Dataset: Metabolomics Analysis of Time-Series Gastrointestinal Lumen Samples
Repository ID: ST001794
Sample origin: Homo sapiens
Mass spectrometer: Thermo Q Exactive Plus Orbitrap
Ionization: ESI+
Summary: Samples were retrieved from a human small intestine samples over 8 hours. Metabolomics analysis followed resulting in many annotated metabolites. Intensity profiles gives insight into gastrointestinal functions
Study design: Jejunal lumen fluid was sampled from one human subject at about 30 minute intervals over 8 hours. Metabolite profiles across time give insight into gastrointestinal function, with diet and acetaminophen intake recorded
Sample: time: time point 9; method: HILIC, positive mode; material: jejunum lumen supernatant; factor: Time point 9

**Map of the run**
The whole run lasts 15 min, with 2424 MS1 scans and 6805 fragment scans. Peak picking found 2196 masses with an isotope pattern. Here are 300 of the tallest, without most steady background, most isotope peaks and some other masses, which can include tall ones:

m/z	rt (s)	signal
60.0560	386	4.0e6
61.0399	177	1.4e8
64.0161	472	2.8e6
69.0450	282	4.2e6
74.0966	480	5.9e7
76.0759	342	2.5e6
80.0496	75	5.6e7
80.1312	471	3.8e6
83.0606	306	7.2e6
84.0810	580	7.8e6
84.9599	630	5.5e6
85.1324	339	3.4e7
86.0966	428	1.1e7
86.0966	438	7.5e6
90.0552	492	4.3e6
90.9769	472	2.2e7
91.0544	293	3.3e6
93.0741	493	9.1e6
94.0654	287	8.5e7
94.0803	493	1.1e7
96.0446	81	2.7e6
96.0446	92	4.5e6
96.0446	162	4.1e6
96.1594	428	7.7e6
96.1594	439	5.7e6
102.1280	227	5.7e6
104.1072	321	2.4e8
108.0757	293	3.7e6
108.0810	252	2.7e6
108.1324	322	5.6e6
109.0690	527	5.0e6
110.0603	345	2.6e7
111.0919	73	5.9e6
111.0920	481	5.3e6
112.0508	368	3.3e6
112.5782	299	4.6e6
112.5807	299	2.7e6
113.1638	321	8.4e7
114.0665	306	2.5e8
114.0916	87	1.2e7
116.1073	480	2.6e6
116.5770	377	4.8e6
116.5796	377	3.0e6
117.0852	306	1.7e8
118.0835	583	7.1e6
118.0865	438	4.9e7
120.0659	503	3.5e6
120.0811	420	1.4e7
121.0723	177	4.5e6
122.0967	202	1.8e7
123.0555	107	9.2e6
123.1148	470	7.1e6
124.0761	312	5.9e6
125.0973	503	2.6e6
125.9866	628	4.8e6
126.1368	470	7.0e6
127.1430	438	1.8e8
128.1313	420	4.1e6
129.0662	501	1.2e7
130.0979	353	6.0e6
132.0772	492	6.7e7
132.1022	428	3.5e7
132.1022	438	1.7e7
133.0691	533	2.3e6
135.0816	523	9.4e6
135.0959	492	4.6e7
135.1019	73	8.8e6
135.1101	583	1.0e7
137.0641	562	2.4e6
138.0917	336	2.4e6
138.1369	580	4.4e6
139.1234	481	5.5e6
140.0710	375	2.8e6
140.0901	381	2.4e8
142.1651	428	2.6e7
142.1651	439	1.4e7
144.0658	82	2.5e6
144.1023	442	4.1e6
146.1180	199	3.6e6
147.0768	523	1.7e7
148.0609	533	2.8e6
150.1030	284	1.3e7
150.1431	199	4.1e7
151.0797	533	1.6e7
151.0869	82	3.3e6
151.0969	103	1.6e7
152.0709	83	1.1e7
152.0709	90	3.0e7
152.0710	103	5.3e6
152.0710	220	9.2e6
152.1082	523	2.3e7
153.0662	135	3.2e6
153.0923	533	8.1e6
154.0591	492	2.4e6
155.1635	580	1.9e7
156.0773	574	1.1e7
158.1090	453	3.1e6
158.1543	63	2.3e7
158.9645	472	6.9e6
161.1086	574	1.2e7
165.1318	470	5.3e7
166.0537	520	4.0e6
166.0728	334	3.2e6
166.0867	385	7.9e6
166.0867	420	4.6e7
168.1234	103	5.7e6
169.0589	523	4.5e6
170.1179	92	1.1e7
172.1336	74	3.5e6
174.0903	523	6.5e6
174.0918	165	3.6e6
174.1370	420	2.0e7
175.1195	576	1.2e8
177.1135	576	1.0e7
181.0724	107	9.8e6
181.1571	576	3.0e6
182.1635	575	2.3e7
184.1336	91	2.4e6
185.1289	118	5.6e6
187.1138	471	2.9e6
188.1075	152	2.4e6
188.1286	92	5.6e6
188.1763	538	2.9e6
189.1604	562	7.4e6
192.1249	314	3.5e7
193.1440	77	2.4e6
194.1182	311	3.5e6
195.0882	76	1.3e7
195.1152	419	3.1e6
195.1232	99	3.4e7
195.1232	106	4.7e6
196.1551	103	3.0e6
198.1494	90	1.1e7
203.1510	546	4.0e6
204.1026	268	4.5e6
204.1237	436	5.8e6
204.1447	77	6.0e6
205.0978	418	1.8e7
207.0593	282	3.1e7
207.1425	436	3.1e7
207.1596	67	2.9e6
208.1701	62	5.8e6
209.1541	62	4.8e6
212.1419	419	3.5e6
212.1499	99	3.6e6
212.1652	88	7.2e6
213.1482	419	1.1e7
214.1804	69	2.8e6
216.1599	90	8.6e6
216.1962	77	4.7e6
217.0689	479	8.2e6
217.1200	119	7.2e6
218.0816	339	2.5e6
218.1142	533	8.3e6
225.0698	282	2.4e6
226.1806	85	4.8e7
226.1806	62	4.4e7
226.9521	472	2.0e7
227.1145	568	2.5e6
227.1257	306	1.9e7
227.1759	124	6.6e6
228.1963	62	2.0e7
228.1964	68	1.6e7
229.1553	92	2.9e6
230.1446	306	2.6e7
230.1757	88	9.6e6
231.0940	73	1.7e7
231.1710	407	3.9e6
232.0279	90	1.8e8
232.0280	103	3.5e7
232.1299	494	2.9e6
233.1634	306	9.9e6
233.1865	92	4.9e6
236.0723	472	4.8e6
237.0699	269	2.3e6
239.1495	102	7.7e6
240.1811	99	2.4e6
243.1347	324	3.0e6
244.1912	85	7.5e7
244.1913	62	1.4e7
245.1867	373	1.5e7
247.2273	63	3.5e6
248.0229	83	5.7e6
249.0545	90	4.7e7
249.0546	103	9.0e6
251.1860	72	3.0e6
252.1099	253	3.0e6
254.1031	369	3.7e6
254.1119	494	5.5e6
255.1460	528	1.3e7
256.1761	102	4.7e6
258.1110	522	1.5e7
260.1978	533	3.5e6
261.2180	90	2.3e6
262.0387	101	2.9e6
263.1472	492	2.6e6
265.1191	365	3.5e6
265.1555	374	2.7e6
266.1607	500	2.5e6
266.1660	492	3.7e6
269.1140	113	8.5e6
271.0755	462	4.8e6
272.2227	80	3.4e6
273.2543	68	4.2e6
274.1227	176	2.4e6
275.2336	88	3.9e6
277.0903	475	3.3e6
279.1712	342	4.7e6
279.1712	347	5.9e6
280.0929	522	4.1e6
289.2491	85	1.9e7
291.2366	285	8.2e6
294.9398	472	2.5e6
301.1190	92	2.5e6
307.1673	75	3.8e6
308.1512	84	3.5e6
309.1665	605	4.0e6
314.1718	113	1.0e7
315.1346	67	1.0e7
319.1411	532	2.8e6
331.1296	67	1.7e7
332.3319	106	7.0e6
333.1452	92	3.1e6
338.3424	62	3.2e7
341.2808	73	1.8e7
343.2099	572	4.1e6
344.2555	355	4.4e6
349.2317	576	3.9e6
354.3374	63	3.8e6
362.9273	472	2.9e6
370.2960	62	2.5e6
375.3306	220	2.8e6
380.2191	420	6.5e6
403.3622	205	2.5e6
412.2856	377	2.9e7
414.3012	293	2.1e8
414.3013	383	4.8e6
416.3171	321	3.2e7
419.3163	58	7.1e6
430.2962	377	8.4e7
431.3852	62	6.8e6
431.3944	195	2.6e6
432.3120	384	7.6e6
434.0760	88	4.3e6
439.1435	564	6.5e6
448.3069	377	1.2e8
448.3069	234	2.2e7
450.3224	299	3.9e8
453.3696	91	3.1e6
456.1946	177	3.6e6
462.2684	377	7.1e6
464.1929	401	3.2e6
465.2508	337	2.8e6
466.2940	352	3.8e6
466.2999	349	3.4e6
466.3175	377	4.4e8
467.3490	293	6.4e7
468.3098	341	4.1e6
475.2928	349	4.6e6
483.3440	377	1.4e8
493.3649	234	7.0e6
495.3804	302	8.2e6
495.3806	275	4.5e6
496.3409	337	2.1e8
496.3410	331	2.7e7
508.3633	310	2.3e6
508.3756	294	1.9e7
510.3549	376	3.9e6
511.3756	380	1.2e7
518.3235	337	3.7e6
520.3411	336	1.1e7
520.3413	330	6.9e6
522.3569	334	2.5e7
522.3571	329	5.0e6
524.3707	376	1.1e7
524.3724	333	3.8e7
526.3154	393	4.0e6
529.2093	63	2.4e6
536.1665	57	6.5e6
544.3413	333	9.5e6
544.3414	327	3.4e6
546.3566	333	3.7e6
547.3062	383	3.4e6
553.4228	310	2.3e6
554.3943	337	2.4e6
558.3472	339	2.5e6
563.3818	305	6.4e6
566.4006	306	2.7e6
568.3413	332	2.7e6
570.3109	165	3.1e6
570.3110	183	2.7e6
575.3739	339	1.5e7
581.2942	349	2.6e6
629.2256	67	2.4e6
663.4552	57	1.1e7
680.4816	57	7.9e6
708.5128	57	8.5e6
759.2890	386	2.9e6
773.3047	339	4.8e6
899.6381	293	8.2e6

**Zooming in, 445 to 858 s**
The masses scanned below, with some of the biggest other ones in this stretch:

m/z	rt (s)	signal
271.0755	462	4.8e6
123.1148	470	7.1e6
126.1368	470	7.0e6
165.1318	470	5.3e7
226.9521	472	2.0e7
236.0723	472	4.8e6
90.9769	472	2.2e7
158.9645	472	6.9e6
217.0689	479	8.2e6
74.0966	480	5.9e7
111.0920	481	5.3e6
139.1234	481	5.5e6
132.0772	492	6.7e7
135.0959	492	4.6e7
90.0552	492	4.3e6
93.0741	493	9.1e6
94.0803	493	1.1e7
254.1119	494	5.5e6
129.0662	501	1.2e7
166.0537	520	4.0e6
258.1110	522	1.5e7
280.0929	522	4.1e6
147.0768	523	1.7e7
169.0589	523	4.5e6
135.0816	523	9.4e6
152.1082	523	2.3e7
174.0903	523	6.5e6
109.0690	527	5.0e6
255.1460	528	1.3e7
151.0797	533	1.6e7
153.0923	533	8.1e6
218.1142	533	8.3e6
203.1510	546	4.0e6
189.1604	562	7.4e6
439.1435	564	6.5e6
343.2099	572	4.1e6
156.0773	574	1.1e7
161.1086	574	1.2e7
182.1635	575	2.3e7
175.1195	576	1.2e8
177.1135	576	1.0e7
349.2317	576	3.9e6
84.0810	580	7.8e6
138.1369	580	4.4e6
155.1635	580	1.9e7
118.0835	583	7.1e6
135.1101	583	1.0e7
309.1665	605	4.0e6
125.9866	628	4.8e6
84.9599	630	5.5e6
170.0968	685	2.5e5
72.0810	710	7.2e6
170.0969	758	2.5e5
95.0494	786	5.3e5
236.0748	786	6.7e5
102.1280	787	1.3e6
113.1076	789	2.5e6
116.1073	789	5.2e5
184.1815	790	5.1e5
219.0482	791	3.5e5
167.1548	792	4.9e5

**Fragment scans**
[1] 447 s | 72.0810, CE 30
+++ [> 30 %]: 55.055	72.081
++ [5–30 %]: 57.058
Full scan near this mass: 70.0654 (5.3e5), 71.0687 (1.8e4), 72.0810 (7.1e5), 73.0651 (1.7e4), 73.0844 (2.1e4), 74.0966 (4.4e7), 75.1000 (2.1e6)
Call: The ion is C4H10N+.
Peaks:
- 55.055: C4H7+ (loss of NH3)
- 72.081: C4H10N+ precursor

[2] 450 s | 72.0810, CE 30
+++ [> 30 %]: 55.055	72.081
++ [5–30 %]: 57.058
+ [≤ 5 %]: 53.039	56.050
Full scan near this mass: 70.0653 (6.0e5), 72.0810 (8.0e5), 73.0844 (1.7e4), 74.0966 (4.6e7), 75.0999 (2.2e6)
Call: The ion is C4H10N+. May be an in-source fragment.
Peaks:
- 55.055: C4H7+ (loss of NH3)
- 72.081: C4H10N+ precursor

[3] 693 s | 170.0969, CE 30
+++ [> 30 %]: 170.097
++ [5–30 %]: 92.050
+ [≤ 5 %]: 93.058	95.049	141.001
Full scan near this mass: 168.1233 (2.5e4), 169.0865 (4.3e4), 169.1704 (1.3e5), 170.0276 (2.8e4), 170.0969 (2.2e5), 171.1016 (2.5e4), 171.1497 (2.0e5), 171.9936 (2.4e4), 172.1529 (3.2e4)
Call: The ion is C12H12N+. Likely class: Benzene and substituted derivatives.
Peaks:
- 92.050: C6H6N+ (loss of C6H6)
- 93.058: C6H7N+•
- 170.097: C12H12N+ precursor

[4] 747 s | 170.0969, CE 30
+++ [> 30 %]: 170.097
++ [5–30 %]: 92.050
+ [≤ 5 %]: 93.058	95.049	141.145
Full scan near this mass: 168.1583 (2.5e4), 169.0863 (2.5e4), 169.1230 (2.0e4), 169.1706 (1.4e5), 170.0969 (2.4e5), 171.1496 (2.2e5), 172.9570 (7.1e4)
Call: The ion is C12H12N+. Likely class: Benzene and substituted derivatives.
Peaks:
- 92.050: C6H6N+ (loss of C6H6)
- 93.058: C6H7N+•
- 170.097: C12H12N+ precursor

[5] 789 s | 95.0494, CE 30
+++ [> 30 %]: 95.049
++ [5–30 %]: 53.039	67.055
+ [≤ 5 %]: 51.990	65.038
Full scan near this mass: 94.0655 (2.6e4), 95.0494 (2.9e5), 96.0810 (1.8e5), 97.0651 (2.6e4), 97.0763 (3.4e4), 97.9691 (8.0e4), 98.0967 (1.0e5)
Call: The ion is C6H7O+.
Peaks:
- 53.039: C4H5+ (loss of C2H2O)
- 65.038: C5H5+ (loss of CH2O)
- 67.055: C5H7+ (loss of CO)
- 95.049: C6H7O+ precursor
Ranked candidates for C6H6O [M+H]+:
- hex-4-en-2-ynal, CC=CC#CC=O: 7%
- 4-methylpent-4-en-2-ynal, C=C(C)C#CC=O: 6%
- none of these: 87%

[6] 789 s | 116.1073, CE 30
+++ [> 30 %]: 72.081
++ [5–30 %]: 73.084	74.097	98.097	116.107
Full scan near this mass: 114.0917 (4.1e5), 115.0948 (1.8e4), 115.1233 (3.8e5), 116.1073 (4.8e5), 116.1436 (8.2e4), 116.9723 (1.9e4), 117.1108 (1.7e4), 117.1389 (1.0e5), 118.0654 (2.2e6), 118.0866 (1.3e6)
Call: The ion is C6H14NO+.
Peaks:
- 72.081: C4H10N+ (loss of C2H4O)
- 74.097: C4H12N+ (loss of C2H2O)
- 98.097: C6H12N+ (loss of H2O)
- 116.107: C6H14NO+ precursor

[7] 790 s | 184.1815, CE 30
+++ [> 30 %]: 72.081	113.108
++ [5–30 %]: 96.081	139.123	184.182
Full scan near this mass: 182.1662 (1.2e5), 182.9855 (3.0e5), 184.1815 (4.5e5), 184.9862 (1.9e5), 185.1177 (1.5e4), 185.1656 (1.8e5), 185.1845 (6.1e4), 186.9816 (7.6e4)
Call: The ion is C10H22N3+.
Peaks:
- 72.081: C4H10N+
- 96.081: C6H10N+ (loss of C4H12N2)
- 113.108: C6H13N2+ (loss of C4H9N)
- 139.123: C8H15N2+ (loss of C2H7N)
- 184.182: C10H22N3+ precursor

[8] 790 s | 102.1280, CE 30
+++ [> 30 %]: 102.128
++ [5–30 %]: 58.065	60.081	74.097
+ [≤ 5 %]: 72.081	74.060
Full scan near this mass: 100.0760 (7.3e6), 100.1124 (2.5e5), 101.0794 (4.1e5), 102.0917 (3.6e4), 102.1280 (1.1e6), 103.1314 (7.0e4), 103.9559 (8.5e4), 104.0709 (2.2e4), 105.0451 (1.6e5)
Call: The ion is C6H16N+. Likely class: Organonitrogen compounds.
Peaks:
- 58.065: C3H8N+ (loss of C3H8)
- 60.081: C3H10N+ (loss of C3H6)
- 72.081: C4H10N+ (loss of C2H6)
- 74.097: C4H12N+ (loss of C2H4)
- 102.128: C6H16N+ precursor

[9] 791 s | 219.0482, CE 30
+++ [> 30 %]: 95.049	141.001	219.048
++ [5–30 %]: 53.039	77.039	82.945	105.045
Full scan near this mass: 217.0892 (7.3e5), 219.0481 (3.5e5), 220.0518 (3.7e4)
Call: C12H11O2S+; most likely C12H10O2S as [M+H]+. No structure assigned. Likely class: Benzene and substituted derivatives.
Peaks:
- 53.039: C4H5+
- 77.039: C6H5+
- 95.049: C6H7O+
- 141.001: C6H5O2S+ (loss of C6H6)
- 219.048: C12H11O2S+ precursor
Ranked candidates for C12H10O2S [M+H]+:
- Diphenylsulfone, O=S(=O)(c1ccccc1)c1ccccc1: 47%
- none of these: 53%

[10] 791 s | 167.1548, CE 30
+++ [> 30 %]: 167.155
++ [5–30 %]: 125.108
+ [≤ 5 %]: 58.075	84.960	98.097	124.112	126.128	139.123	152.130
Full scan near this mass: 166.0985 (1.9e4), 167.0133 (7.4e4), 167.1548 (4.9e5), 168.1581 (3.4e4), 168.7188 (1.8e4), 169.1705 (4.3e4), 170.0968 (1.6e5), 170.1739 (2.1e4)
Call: The ion is C10H19N2+.
Peaks:
- 98.097: C6H12N+ (loss of C4H7N)
- 124.112: C8H14N+ (loss of C2H5N)
- 125.108: C7H13N2+ (loss of C3H6)
- 126.128: C8H16N+ (loss of C2H3N)
- 139.123: C8H15N2+ (loss of C2H4)
- 167.155: C10H19N2+ precursor

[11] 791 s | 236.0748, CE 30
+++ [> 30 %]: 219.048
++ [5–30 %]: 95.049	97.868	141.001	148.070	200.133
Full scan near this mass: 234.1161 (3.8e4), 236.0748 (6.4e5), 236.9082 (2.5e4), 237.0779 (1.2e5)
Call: C12H10O2S, seen as [M+NH4]+; assigned to Diphenylsulfone, O=S(=O)(c1ccccc1)c1ccccc1. Likely class: Benzene and substituted derivatives.
Peaks:
- 95.049: C6H7O+
- 141.001: C6H5O2S+ (*S(=O)(=O)c1ccccc1)
- 219.048: C12H11O2S+ (loss of NH3)
Ranked candidates for C12H10O2S [M+NH4]+:
- Diphenylsulfone, O=S(=O)(c1ccccc1)c1ccccc1: 95%
- none of these: 5%

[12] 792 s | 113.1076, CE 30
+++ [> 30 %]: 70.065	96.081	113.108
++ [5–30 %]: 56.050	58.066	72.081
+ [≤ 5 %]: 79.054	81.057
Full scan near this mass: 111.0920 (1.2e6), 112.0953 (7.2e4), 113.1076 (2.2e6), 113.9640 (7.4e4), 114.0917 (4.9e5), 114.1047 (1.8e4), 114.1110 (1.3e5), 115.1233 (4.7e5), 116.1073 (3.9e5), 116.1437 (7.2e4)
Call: The ion is C6H13N2+.
Peaks:
- 56.050: C3H6N+ (loss of C3H7N)
- 58.066: C3H8N+ (loss of C3H5N)
- 70.065: C4H8N+ (loss of C2H5N)
- 72.081: C4H10N+ (loss of C2H3N)
- 96.081: C6H10N+ (loss of NH3)
- 113.108: C6H13N2+ precursor

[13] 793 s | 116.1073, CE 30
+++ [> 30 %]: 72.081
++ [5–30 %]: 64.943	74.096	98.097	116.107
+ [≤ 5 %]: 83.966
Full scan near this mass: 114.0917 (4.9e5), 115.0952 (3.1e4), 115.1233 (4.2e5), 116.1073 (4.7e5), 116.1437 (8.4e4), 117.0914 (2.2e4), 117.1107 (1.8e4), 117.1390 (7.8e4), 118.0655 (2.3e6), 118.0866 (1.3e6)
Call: The ion is C6H14NO+.
Peaks:
- 72.081: C4H10N+ (loss of C2H4O)
- 74.096: C4H12N+ (loss of C2H2O)
- 98.097: C6H12N+ (loss of H2O)
- 116.107: C6H14NO+ precursor

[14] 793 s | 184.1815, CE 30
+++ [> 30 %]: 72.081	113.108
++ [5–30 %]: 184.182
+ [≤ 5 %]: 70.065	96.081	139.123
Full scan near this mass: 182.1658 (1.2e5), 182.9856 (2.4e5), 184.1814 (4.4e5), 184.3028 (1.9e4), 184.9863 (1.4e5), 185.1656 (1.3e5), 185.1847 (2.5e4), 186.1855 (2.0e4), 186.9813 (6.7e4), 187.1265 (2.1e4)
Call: The ion is C10H22N3+.
Peaks:
- 72.081: C4H10N+
- 113.108: C6H13N2+ (loss of C4H9N)
- 139.123: C8H15N2+ (loss of C2H7N)
- 184.182: C10H22N3+ precursor

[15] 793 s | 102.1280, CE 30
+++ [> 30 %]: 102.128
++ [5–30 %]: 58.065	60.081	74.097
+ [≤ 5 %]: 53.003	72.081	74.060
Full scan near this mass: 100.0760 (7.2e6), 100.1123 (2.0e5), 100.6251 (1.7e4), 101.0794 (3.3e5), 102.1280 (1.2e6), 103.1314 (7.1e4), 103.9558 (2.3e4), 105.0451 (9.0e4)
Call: The ion is C6H16N+. Likely class: Organonitrogen compounds.
Peaks:
- 58.065: C3H8N+ (loss of C3H8)
- 60.081: C3H10N+ (loss of C3H6)
- 72.081: C4H10N+ (loss of C2H6)
- 74.097: C4H12N+ (loss of C2H4)
- 102.128: C6H16N+ precursor

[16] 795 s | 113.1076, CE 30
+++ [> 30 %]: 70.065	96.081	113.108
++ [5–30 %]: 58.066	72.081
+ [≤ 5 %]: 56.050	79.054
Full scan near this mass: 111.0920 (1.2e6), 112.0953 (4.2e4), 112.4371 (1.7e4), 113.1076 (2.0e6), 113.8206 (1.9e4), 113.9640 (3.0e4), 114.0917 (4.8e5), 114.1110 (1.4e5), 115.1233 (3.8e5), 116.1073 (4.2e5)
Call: The ion is C6H13N2+.
Peaks:
- 58.066: C3H8N+ (loss of C3H5N)
- 70.065: C4H8N+ (loss of C2H5N)
- 72.081: C4H10N+ (loss of C2H3N)
- 96.081: C6H10N+ (loss of NH3)
- 113.108: C6H13N2+ precursor

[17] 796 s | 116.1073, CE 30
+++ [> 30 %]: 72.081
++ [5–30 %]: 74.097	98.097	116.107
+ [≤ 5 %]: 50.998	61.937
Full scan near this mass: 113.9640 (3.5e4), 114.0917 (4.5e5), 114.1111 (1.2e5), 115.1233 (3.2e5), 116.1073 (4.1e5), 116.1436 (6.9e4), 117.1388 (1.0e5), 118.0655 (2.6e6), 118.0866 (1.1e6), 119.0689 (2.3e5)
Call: The ion is C6H14NO+.
Peaks:
- 72.081: C4H10N+ (loss of C2H4O)
- 74.097: C4H12N+ (loss of C2H2O)
- 98.097: C6H12N+ (loss of H2O)
- 116.107: C6H14NO+ precursor

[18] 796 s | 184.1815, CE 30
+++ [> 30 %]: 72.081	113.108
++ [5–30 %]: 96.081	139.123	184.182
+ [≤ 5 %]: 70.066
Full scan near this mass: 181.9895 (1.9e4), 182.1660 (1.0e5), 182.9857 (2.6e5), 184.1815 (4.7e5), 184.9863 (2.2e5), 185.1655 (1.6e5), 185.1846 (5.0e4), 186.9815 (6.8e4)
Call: The ion is C10H22N3+.
Peaks:
- 72.081: C4H10N+
- 96.081: C6H10N+ (loss of C4H12N2)
- 113.108: C6H13N2+ (loss of C4H9N)
- 139.123: C8H15N2+ (loss of C2H7N)
- 184.182: C10H22N3+ precursor

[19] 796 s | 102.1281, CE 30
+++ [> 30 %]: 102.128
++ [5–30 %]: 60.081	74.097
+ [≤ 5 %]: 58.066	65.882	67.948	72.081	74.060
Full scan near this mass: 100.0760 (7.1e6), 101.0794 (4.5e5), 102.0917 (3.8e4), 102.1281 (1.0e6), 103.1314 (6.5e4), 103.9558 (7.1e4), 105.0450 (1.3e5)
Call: The ion is C6H16N+. Likely class: Organonitrogen compounds.
Peaks:
- 58.066: C3H8N+ (loss of C3H8)
- 60.081: C3H10N+ (loss of C3H6)
- 72.081: C4H10N+ (loss of C2H6)
- 74.097: C4H12N+ (loss of C2H4)
- 102.128: C6H16N+ precursor

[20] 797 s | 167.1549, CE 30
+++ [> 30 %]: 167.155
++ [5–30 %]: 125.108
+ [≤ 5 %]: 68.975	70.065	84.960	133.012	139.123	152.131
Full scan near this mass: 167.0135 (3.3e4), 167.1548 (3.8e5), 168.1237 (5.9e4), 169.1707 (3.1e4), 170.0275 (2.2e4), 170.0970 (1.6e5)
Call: The ion is C10H19N2+.
Peaks:
- 70.065: C4H8N+ (loss of C6H11N)
- 125.108: C7H13N2+ (loss of C3H6)
- 139.123: C8H15N2+ (loss of C2H4)
- 167.155: C10H19N2+ precursor

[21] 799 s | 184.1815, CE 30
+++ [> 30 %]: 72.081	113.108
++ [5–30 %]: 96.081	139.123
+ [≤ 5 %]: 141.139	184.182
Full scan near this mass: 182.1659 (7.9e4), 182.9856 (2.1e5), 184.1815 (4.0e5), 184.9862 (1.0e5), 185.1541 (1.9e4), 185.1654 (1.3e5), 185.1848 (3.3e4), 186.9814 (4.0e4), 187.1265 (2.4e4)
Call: The ion is C10H22N3+.
Peaks:
- 72.081: C4H10N+
- 96.081: C6H10N+ (loss of C4H12N2)
- 113.108: C6H13N2+ (loss of C4H9N)
- 139.123: C8H15N2+ (loss of C2H7N)
- 184.182: C10H22N3+ precursor

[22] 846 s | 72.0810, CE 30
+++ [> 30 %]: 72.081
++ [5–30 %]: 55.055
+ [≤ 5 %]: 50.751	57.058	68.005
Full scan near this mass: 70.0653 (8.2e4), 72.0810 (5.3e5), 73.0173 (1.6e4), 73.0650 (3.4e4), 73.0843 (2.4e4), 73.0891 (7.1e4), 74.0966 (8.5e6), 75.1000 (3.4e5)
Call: The ion is C4H10N+.
Peaks:
- 55.055: C4H7+ (loss of NH3)
- 72.081: C4H10N+ precursor

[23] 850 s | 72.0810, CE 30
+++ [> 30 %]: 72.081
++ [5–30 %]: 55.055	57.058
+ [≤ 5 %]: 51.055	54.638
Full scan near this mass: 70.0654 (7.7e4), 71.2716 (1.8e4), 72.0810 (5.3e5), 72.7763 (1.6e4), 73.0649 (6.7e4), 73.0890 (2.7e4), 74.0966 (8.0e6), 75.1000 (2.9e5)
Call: C4H10N+; most likely C4H9N as [M+H]+. No structure assigned.
Peaks:
- 55.055: C4H7+ (loss of NH3)
- 72.081: C4H10N+ precursor
Ranked candidates for C4H9N [M+H]+:
- Pyrrolidine, C1CCNC1: 14%
- none of these: 86%

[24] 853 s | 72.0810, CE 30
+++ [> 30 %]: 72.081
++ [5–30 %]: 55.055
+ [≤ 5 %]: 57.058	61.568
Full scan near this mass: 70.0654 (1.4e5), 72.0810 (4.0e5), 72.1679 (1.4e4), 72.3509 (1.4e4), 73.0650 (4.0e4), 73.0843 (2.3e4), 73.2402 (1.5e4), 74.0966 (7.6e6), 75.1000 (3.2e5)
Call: The ion is C4H10N+.
Peaks:
- 55.055: C4H7+ (loss of NH3)
- 72.081: C4H10N+ precursor

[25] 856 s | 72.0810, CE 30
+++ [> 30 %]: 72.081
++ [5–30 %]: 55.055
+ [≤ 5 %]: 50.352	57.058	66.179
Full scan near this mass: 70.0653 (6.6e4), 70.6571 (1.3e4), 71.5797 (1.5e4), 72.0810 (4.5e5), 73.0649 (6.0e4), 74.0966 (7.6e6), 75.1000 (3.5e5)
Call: The ion is C4H10N+.
Peaks:
- 55.055: C4H7+ (loss of NH3)
- 72.081: C4H10N+ precursor

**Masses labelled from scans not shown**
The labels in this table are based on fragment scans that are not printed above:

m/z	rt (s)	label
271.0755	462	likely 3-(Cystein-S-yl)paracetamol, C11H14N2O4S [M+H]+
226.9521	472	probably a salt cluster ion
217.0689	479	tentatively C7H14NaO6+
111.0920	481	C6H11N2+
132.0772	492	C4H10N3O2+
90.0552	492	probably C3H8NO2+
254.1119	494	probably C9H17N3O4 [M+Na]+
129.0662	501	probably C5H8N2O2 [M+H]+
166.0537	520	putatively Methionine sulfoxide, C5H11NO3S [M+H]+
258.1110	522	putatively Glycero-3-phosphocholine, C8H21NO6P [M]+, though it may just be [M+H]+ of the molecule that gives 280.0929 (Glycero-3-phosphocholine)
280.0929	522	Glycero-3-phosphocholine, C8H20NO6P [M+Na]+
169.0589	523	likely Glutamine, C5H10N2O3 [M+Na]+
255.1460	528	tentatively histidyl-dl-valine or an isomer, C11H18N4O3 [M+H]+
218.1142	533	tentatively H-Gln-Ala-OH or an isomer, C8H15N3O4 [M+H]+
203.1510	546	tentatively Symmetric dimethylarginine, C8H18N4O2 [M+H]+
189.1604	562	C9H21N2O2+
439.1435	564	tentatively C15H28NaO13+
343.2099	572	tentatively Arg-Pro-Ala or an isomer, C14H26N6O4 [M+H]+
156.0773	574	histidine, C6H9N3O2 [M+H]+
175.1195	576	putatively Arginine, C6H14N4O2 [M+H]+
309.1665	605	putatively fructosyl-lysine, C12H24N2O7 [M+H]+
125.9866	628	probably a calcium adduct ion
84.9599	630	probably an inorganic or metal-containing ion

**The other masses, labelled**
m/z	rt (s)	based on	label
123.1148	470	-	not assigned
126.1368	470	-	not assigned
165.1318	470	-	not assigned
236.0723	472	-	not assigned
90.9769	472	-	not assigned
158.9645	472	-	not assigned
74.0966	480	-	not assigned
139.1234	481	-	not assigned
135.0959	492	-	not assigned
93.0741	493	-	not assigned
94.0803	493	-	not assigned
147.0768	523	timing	probably [M+H]+ of the molecule that gives 169.0589 (likely Glutamine)
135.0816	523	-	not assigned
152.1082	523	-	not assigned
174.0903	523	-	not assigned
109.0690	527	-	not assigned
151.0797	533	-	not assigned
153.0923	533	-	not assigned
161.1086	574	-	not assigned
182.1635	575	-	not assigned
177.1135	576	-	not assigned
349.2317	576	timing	probably [2M+H]+ of the molecule that gives 175.1195 (putatively Arginine)
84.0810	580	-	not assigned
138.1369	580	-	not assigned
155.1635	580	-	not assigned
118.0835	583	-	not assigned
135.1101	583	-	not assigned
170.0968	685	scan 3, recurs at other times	C12H12N+ (perhaps background, or a peak's tail)
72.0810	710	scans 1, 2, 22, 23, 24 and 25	probably C4H9N [M+H]+
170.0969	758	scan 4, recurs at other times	C12H12N+ (perhaps background, or a peak's tail)
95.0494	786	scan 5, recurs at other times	C6H7O+ (perhaps background, or a peak's tail)
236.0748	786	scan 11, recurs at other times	Diphenylsulfone, C12H10O2S [M+NH4]+, usually a lab contaminant (perhaps background, or a peak's tail)
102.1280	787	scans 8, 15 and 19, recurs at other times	C6H16N+ (perhaps background, or a peak's tail)
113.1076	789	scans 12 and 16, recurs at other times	C6H13N2+ (perhaps background, or a peak's tail)
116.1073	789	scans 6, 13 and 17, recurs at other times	C6H14NO+ (perhaps background, or a peak's tail)
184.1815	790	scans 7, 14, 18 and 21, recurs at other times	C10H22N3+ (perhaps background, or a peak's tail)
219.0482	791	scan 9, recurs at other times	probably C12H10O2S [M+H]+ (perhaps background, or a peak's tail)
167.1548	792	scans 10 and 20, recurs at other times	C10H19N2+ (perhaps background, or a peak's tail)

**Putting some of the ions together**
- At 523 s, 2 masses probably come from one molecule, likely Glutamine (C5H10N2O3): 169.0589 [M+Na]+ and 147.0768 [M+H]+.
- At 576 s, 2 masses probably come from one molecule, putatively Arginine (C6H14N4O2): 175.1195 [M+H]+ and 349.2317 [2M+H]+.